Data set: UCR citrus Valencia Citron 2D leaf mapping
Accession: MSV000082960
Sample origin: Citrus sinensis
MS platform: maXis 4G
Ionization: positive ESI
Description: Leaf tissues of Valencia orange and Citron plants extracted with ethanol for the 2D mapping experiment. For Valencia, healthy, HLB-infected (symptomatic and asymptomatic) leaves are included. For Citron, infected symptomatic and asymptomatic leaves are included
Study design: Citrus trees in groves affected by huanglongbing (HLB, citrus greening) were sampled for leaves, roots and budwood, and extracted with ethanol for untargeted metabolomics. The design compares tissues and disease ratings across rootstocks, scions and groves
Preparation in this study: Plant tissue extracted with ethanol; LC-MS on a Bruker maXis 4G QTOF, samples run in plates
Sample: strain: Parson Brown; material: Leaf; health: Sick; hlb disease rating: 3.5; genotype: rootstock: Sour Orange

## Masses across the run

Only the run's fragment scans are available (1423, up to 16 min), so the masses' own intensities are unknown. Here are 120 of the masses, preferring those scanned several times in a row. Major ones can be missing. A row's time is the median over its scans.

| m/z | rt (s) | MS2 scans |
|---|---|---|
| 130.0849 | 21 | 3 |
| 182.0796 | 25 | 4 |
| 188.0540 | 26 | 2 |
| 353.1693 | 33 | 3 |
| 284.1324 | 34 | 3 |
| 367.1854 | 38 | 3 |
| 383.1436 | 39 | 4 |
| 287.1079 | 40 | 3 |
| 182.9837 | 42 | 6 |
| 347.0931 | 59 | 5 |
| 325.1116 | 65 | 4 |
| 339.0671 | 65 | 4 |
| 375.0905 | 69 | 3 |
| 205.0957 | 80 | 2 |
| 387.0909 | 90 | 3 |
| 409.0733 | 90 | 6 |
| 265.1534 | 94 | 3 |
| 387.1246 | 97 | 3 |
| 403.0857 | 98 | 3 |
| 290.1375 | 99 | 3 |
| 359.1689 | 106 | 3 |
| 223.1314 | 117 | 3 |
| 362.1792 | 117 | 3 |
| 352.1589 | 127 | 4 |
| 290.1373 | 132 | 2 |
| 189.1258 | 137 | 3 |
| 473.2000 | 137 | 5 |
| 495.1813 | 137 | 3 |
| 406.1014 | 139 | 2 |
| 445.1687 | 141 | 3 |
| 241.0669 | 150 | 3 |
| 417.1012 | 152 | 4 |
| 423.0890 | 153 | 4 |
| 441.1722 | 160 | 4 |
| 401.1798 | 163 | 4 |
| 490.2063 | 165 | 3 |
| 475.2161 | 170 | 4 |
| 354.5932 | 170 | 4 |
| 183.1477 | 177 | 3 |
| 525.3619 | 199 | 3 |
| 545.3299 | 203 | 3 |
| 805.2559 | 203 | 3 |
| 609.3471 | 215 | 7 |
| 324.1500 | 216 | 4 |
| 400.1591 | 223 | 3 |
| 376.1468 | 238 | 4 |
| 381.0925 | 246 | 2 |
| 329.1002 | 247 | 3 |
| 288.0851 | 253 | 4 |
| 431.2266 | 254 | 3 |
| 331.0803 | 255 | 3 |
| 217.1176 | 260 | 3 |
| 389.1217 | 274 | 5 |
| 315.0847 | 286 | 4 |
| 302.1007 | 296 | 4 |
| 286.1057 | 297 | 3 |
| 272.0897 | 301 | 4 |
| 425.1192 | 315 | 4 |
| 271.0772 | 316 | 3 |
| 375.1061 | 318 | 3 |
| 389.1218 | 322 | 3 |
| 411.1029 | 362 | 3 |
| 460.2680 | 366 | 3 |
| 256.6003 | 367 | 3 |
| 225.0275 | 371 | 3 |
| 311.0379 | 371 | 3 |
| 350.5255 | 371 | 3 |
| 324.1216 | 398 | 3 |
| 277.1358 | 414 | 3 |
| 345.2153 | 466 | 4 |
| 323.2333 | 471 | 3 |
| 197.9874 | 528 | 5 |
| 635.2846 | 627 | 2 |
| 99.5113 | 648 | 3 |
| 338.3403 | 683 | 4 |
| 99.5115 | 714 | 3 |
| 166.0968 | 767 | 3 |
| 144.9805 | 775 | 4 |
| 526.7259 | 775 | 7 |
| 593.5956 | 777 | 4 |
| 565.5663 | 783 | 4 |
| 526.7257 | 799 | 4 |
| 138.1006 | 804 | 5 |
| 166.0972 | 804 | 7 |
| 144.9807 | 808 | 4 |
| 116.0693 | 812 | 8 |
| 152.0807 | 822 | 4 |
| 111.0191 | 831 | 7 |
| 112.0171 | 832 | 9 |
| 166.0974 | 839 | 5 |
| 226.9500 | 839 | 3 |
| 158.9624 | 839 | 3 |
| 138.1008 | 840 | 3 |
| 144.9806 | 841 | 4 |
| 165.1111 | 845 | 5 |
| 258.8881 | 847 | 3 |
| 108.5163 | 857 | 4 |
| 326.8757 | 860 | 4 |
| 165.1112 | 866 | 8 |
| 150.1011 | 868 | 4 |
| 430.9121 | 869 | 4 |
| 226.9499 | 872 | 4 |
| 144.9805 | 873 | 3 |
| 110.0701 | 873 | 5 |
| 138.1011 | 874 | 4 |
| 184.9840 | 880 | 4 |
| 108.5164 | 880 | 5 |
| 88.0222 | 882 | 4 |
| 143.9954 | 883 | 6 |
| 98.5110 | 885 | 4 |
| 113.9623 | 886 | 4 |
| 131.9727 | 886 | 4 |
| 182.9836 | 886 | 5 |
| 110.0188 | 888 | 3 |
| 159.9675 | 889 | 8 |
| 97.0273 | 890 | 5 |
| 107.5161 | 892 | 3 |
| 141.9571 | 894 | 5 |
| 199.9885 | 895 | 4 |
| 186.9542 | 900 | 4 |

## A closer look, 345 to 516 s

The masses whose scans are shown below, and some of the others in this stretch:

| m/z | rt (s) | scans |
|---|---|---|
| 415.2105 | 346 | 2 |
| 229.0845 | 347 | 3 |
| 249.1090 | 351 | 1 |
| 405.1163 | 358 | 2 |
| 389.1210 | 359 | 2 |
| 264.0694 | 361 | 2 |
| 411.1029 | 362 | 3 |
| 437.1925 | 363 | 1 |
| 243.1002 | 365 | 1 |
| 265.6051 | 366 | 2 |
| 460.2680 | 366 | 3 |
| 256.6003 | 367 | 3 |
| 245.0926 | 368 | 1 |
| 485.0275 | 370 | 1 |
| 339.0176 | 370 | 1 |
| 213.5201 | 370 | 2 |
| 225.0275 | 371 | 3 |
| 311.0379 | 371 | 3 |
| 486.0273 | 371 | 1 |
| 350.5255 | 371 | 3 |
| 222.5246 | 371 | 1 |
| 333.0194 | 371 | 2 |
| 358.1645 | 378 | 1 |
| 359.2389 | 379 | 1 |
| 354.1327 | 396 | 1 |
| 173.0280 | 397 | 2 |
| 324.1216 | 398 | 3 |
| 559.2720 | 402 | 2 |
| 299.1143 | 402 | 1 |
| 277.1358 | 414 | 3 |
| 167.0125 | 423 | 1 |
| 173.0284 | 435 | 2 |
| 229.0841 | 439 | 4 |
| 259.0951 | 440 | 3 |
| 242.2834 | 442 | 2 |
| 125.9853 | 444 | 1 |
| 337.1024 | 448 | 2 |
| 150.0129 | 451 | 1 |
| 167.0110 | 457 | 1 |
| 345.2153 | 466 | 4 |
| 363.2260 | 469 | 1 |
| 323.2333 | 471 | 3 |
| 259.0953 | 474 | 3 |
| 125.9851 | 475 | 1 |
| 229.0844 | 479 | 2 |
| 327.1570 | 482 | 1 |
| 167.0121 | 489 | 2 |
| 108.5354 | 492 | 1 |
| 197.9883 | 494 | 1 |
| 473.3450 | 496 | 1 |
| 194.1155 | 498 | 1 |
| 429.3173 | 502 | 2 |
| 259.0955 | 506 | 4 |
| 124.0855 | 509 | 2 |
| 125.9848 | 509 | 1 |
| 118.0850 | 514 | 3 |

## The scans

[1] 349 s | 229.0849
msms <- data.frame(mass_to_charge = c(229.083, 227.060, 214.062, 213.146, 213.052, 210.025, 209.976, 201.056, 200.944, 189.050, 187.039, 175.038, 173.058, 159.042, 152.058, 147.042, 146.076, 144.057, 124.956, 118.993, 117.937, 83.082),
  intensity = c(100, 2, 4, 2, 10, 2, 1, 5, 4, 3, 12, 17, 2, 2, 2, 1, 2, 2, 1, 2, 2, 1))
The ion is C14H13O3+. Confidence 0.96. Class: Coumarins and derivatives.
Assigned peaks:
  229.083 = C14H13O3+ (precursor)
  187.039 = C11H7O3+ (C3H6 lost)
  175.038 = C10H7O3+ (C4H6 lost)
  173.058 = C11H9O2+ (C3H4O lost)
  159.042 = C10H7O2+ (C4H6O lost)
Possible structures for C14H14O4 [M+H-H2O]+ (probability):
  Marmesin, CC(C)(O)C1Cc2cc3ccc(=O)oc3cc2O1 0.10
  Aegelinol, CC1(C)Oc2cc3oc(=O)ccc3cc2CC1O 0.07
  CC1(C)Oc2ccc3ccc(=O)oc3c2CC1O 0.04
  other 0.79

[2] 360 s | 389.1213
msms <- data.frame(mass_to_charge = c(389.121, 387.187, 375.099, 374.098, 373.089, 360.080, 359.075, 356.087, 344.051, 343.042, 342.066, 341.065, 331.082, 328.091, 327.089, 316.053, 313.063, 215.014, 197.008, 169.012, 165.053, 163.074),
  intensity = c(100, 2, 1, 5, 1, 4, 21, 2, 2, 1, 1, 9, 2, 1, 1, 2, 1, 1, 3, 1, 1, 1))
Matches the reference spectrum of 5-Demethylnobiletin. Formula C20H20O8, ion [M+H]+, structure COc1ccc(-c2cc(=O)c3c(O)c(OC)c(OC)c(OC)c3o2)cc1OC.
Assigned peaks:
  389.121 = C20H21O8+ (precursor)
  373.089 = C19H17O8+ (CH4 lost)
  359.075 = C18H15O8+ (C2H6 lost)
  341.065 = C18H13O7+
  331.082 = C17H15O7+ (C3H6O lost)
  327.089 = C18H15O6+ (C2H6O2 lost)
  197.008 = C8H5O6+ (C12H16O2 lost)
  169.012 = C7H5O5+
  163.074 = C10H11O2+

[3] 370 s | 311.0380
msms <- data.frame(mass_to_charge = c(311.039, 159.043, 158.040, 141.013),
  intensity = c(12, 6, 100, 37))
[M+H]+ of C14H9ClF2N2O2: Diflubenzuron, O=C(NC(=O)c1c(F)cccc1F)Nc1ccc(Cl)cc1. Confidence 0.93.
Possible structures for C14H9ClF2N2O2 [M+H]+ (probability):
  Diflubenzuron, O=C(NC(=O)c1c(F)cccc1F)Nc1ccc(Cl)cc1 0.93
  other 0.07

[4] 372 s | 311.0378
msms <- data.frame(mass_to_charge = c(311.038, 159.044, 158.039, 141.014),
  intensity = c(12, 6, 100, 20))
[M+H]+ of C14H9ClF2N2O2: Diflubenzuron, O=C(NC(=O)c1c(F)cccc1F)Nc1ccc(Cl)cc1. Confidence 0.91. Class: Benzene and substituted derivatives.
Assigned peaks:
  311.038 = C14H10ClF2N2O2+ (precursor)
  158.039 = C10H5FN+ (C4H5ClFNO2 lost)
Possible structures for C14H9ClF2N2O2 [M+H]+ (probability):
  Diflubenzuron, O=C(NC(=O)c1c(F)cccc1F)Nc1ccc(Cl)cc1 0.91
  other 0.09

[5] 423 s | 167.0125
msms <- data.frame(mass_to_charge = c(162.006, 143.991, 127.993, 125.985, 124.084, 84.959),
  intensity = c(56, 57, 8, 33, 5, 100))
Reads as calcium adduct ion (CaC5H7N2O2+). Confidence 0.86.

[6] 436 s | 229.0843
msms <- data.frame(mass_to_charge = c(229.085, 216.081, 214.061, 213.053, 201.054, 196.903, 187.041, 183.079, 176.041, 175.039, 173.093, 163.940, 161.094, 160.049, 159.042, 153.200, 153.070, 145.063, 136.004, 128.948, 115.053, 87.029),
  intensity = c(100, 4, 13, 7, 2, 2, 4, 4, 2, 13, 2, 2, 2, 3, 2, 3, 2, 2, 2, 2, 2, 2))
C14H13O3+; most likely C14H12O3 as [M+H]+. No structure assigned. A better scan would help confirm this. Confidence 0.91.
Assigned peaks:
  229.085 = C14H13O3+ (precursor)
  213.053 = C13H9O3+ (CH4 lost)
  201.054 = C12H9O3+ (C2H4 lost)
  183.079 = C13H11O+ (CH2O2 lost)
  175.039 = C10H7O3+ (C4H6 lost)
  153.070 = C12H9+ (C2H4O3 lost)
  145.063 = C10H9O+ (C4H4O2 lost)
Possible structures for C14H12O3 [M+H]+ (probability):
  Seselin, CC1(C)C=Cc2c(ccc3ccc(=O)oc23)O1 0.17
  Xanthyletin, CC1(C)C=Cc2cc3ccc(=O)oc3cc2O1 0.10
  other 0.73

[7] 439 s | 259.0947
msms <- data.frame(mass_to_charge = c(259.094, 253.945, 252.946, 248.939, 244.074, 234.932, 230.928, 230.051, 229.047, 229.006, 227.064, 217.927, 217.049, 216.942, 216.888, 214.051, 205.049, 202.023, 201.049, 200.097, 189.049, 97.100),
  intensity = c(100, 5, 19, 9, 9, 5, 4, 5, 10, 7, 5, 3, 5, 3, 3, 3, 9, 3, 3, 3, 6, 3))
The ion is C15H15O4+. A better scan would help confirm this.

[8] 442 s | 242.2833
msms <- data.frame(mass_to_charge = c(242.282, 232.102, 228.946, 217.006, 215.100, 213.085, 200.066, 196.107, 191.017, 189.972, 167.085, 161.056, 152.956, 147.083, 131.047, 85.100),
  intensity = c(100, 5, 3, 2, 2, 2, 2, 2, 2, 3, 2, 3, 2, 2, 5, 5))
Ion formula probably C16H36N+.

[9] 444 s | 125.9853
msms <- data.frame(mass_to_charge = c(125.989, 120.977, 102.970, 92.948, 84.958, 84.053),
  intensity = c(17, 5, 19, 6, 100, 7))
Reads as calcium adduct ion (CaC3H4NO2+). Confidence 0.89.

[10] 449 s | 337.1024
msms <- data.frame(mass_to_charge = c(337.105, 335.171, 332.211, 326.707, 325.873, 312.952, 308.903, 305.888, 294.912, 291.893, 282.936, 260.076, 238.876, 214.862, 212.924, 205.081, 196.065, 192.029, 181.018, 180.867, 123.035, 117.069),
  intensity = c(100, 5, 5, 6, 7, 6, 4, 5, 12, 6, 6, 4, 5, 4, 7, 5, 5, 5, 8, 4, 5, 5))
Ion formula probably C18H18NaO5+. This ion alone may not settle the call.

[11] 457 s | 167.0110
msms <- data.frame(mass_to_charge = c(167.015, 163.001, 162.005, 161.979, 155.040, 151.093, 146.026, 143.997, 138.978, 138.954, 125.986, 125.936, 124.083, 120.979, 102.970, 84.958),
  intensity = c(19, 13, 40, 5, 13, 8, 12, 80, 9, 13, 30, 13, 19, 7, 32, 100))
Reads as calcium adduct ion (CaC5H7N2O2+). Confidence 0.86.

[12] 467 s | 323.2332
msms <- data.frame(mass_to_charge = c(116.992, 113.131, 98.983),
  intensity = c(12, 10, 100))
Tentatively Bis(2-ethylhexyl) phosphate, CCCCC(CC)COP(=O)(O)OCC(CC)CCCC (C16H35O4P, [M+H]+). Confidence 0.62.
Assigned peaks:
  98.983 = H4O4P+
Possible structures for C16H35O4P [M+H]+ (probability):
  Bis(2-ethylhexyl) phosphate, CCCCC(CC)COP(=O)(O)OCC(CC)CCCC 0.62
  other 0.38

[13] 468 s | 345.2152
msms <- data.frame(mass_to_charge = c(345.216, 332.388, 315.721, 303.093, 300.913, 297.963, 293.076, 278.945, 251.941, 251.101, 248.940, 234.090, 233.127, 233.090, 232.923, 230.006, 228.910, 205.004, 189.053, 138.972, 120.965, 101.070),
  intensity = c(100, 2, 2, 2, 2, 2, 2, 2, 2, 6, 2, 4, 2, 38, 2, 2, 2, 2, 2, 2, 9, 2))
Likely Bis(2-ethylhexyl) phosphate, CCCCC(CC)COP(=O)(O)OCC(CC)CCCC (C16H35O4P, [M+Na]+). A better scan would help confirm this. Confidence 0.84.
Assigned peaks:
  345.216 = C16H35NaO4P+ (precursor)
  233.127 = C9H23NaO3P+ (C7H12O lost)
  233.090 = C8H19NaO4P+ (C8H16 lost)
Possible structures for C16H35O4P [M+Na]+ (probability):
  Bis(2-ethylhexyl) phosphate, CCCCC(CC)COP(=O)(O)OCC(CC)CCCC 0.84
  other 0.16

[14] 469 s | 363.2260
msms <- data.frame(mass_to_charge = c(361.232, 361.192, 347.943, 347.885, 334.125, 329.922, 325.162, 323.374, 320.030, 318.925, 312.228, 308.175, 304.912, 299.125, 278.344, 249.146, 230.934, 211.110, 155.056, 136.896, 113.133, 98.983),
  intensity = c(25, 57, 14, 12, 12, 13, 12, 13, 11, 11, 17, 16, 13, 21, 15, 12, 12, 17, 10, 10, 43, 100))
Ion formula probably C16H37NaO5P+. This ion alone may not settle the call. Some main peaks are unassigned, so the spectrum may be mixed.

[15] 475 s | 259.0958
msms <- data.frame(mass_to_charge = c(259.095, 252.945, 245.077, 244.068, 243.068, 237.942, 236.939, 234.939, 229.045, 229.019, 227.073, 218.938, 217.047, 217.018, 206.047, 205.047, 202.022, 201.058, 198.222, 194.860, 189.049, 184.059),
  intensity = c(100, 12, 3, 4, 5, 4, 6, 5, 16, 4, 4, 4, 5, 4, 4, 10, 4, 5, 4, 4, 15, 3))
Ion formula probably C15H15O4+.

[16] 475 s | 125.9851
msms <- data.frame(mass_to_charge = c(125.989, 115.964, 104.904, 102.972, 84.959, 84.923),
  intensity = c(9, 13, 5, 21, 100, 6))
Reads as calcium adduct ion (CaC3H4NO2+). Confidence 0.74.

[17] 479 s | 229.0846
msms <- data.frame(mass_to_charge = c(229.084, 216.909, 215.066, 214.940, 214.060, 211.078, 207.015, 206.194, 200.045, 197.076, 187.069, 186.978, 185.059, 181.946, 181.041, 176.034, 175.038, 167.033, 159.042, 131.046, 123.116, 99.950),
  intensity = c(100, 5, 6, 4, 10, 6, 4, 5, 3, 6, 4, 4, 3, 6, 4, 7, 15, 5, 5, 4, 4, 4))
The ion is C14H13O3+. A better scan would help confirm this.

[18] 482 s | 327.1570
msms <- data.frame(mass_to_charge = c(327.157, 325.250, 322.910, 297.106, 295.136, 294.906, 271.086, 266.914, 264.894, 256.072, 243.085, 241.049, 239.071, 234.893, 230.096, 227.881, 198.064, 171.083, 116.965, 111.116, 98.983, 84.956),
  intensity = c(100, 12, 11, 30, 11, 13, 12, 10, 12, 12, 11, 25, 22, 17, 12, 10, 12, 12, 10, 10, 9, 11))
The ion is C20H23O4+. A better scan would help confirm this.

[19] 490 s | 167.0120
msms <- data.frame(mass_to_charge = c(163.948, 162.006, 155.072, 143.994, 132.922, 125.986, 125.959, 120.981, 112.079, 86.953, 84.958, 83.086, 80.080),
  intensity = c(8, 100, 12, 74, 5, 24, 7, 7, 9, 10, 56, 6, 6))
Reads as calcium adduct ion (CaC5H7N2O2+). A better scan would help confirm this. Confidence 0.83.

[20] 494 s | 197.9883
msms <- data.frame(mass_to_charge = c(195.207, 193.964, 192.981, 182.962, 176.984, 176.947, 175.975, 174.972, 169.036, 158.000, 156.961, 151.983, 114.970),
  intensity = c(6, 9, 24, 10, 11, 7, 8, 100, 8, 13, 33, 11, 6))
Likely inorganic or metal-containing ion. Confidence 0.80.

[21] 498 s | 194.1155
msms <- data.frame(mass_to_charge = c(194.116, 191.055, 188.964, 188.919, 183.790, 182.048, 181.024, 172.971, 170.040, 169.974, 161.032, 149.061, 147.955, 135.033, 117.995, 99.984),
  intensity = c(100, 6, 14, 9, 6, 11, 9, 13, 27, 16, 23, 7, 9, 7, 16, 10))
Ion formula probably C11H16NO2+. A better scan would help confirm this.

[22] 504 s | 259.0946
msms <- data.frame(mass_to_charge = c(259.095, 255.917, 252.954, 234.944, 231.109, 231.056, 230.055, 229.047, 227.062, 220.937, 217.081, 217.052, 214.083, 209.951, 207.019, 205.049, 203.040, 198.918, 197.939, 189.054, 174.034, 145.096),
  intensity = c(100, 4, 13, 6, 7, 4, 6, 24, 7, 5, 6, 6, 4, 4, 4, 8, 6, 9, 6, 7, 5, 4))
The ion is C15H15O4+. A better scan would help confirm this.

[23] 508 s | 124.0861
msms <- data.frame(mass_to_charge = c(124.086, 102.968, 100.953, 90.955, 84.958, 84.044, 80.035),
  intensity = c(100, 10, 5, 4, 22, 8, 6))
Ion formula probably C6H10N3+. A better scan would help confirm this.

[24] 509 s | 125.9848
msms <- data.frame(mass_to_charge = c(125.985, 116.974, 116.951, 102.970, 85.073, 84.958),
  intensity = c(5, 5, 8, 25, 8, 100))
Likely inorganic or metal-containing ion. Confidence 0.80.

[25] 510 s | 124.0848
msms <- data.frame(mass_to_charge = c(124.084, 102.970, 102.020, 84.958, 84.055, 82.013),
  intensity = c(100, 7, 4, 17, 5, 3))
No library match. No formula scored well. Fragments with one fitting formula: 84.055 C3H6N3+.

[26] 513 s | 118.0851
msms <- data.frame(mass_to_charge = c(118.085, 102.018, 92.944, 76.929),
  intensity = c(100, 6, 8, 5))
The ion is C5H12NO2+. A better scan would help confirm this.

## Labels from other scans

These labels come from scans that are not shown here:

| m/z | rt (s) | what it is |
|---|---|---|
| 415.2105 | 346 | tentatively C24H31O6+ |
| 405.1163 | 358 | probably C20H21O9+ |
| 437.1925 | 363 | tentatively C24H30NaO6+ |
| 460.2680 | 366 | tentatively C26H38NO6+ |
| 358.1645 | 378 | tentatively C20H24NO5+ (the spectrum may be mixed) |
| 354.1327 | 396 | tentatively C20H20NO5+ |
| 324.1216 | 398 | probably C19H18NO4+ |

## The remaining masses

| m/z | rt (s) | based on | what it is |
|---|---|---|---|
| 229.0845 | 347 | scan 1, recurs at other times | C14H13O3+ (perhaps background, or a peak's tail) |
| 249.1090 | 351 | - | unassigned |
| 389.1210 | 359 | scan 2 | putatively 5-Demethylnobiletin, C20H20O8 [M+H]+ |
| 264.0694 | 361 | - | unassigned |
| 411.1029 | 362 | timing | probably [M+Na]+ of the molecule that gives 389.1210 (putatively 5-Demethylnobiletin) |
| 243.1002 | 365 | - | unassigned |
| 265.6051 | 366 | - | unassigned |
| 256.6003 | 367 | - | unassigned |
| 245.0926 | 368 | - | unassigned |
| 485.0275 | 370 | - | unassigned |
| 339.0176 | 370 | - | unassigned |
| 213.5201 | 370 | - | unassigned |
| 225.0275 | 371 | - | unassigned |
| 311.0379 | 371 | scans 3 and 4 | Diflubenzuron, C14H9ClF2N2O2 [M+H]+ |
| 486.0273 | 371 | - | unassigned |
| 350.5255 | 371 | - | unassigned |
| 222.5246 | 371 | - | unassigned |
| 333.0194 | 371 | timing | probably [M+Na]+ of the molecule that gives 311.0379 (Diflubenzuron) |
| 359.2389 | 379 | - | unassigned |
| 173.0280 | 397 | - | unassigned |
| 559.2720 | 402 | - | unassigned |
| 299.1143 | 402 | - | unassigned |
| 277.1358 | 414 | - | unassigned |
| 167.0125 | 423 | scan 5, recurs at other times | probably a calcium adduct ion (perhaps background, or a peak's tail) |
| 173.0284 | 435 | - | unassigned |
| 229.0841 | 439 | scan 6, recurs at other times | probably C14H12O3 [M+H]+ (perhaps background, or a peak's tail) |
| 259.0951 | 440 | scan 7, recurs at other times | probably C15H15O4+ (perhaps background, or a peak's tail) |
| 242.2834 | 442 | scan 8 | tentatively C16H36N+ |
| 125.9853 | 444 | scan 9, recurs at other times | probably a calcium adduct ion (perhaps background, or a peak's tail) |
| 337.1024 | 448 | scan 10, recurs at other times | tentatively C18H18NaO5+ (perhaps background, or a peak's tail) |
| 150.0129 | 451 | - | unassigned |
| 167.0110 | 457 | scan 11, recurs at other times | probably a calcium adduct ion (perhaps background, or a peak's tail) |
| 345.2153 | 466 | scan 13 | likely Bis(2-ethylhexyl) phosphate, C16H35O4P [M+Na]+, usually a lab contaminant |
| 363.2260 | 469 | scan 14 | tentatively C16H37NaO5P+ (the spectrum may be mixed) |
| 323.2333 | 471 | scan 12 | tentatively Bis(2-ethylhexyl) phosphate, C16H35O4P [M+H]+, usually a lab contaminant |
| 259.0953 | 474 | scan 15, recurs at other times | tentatively C15H15O4+ (perhaps background, or a peak's tail) |
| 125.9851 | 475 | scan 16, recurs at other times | probably a calcium adduct ion (perhaps background, or a peak's tail) |
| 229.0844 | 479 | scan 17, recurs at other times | probably C14H13O3+ (perhaps background, or a peak's tail) |
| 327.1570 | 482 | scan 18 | probably C20H23O4+ |
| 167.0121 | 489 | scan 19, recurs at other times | probably a calcium adduct ion (perhaps background, or a peak's tail) |
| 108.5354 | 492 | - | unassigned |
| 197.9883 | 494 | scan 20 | probably an inorganic or metal-containing ion |
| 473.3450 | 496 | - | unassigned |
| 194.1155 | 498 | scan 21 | tentatively C11H16NO2+ |
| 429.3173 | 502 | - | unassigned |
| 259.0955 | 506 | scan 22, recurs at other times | probably C15H15O4+ (perhaps background, or a peak's tail) |
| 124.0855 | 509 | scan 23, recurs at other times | tentatively C6H10N3+ (perhaps background, or a peak's tail) |
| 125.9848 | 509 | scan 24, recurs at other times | probably an inorganic or metal-containing ion (perhaps background, or a peak's tail) |
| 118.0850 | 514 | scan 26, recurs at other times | probably C5H12NO2+ (perhaps background, or a peak's tail) |

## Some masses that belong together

- At 359 s, 2 masses probably come from one molecule, putatively 5-Demethylnobiletin (C20H20O8): 389.1210 [M+H]+ and 411.1029 [M+Na]+.
- At 371 s, 2 masses probably come from one molecule, Diflubenzuron (C14H9ClF2N2O2): 311.0379 [M+H]+ and 333.0194 [M+Na]+.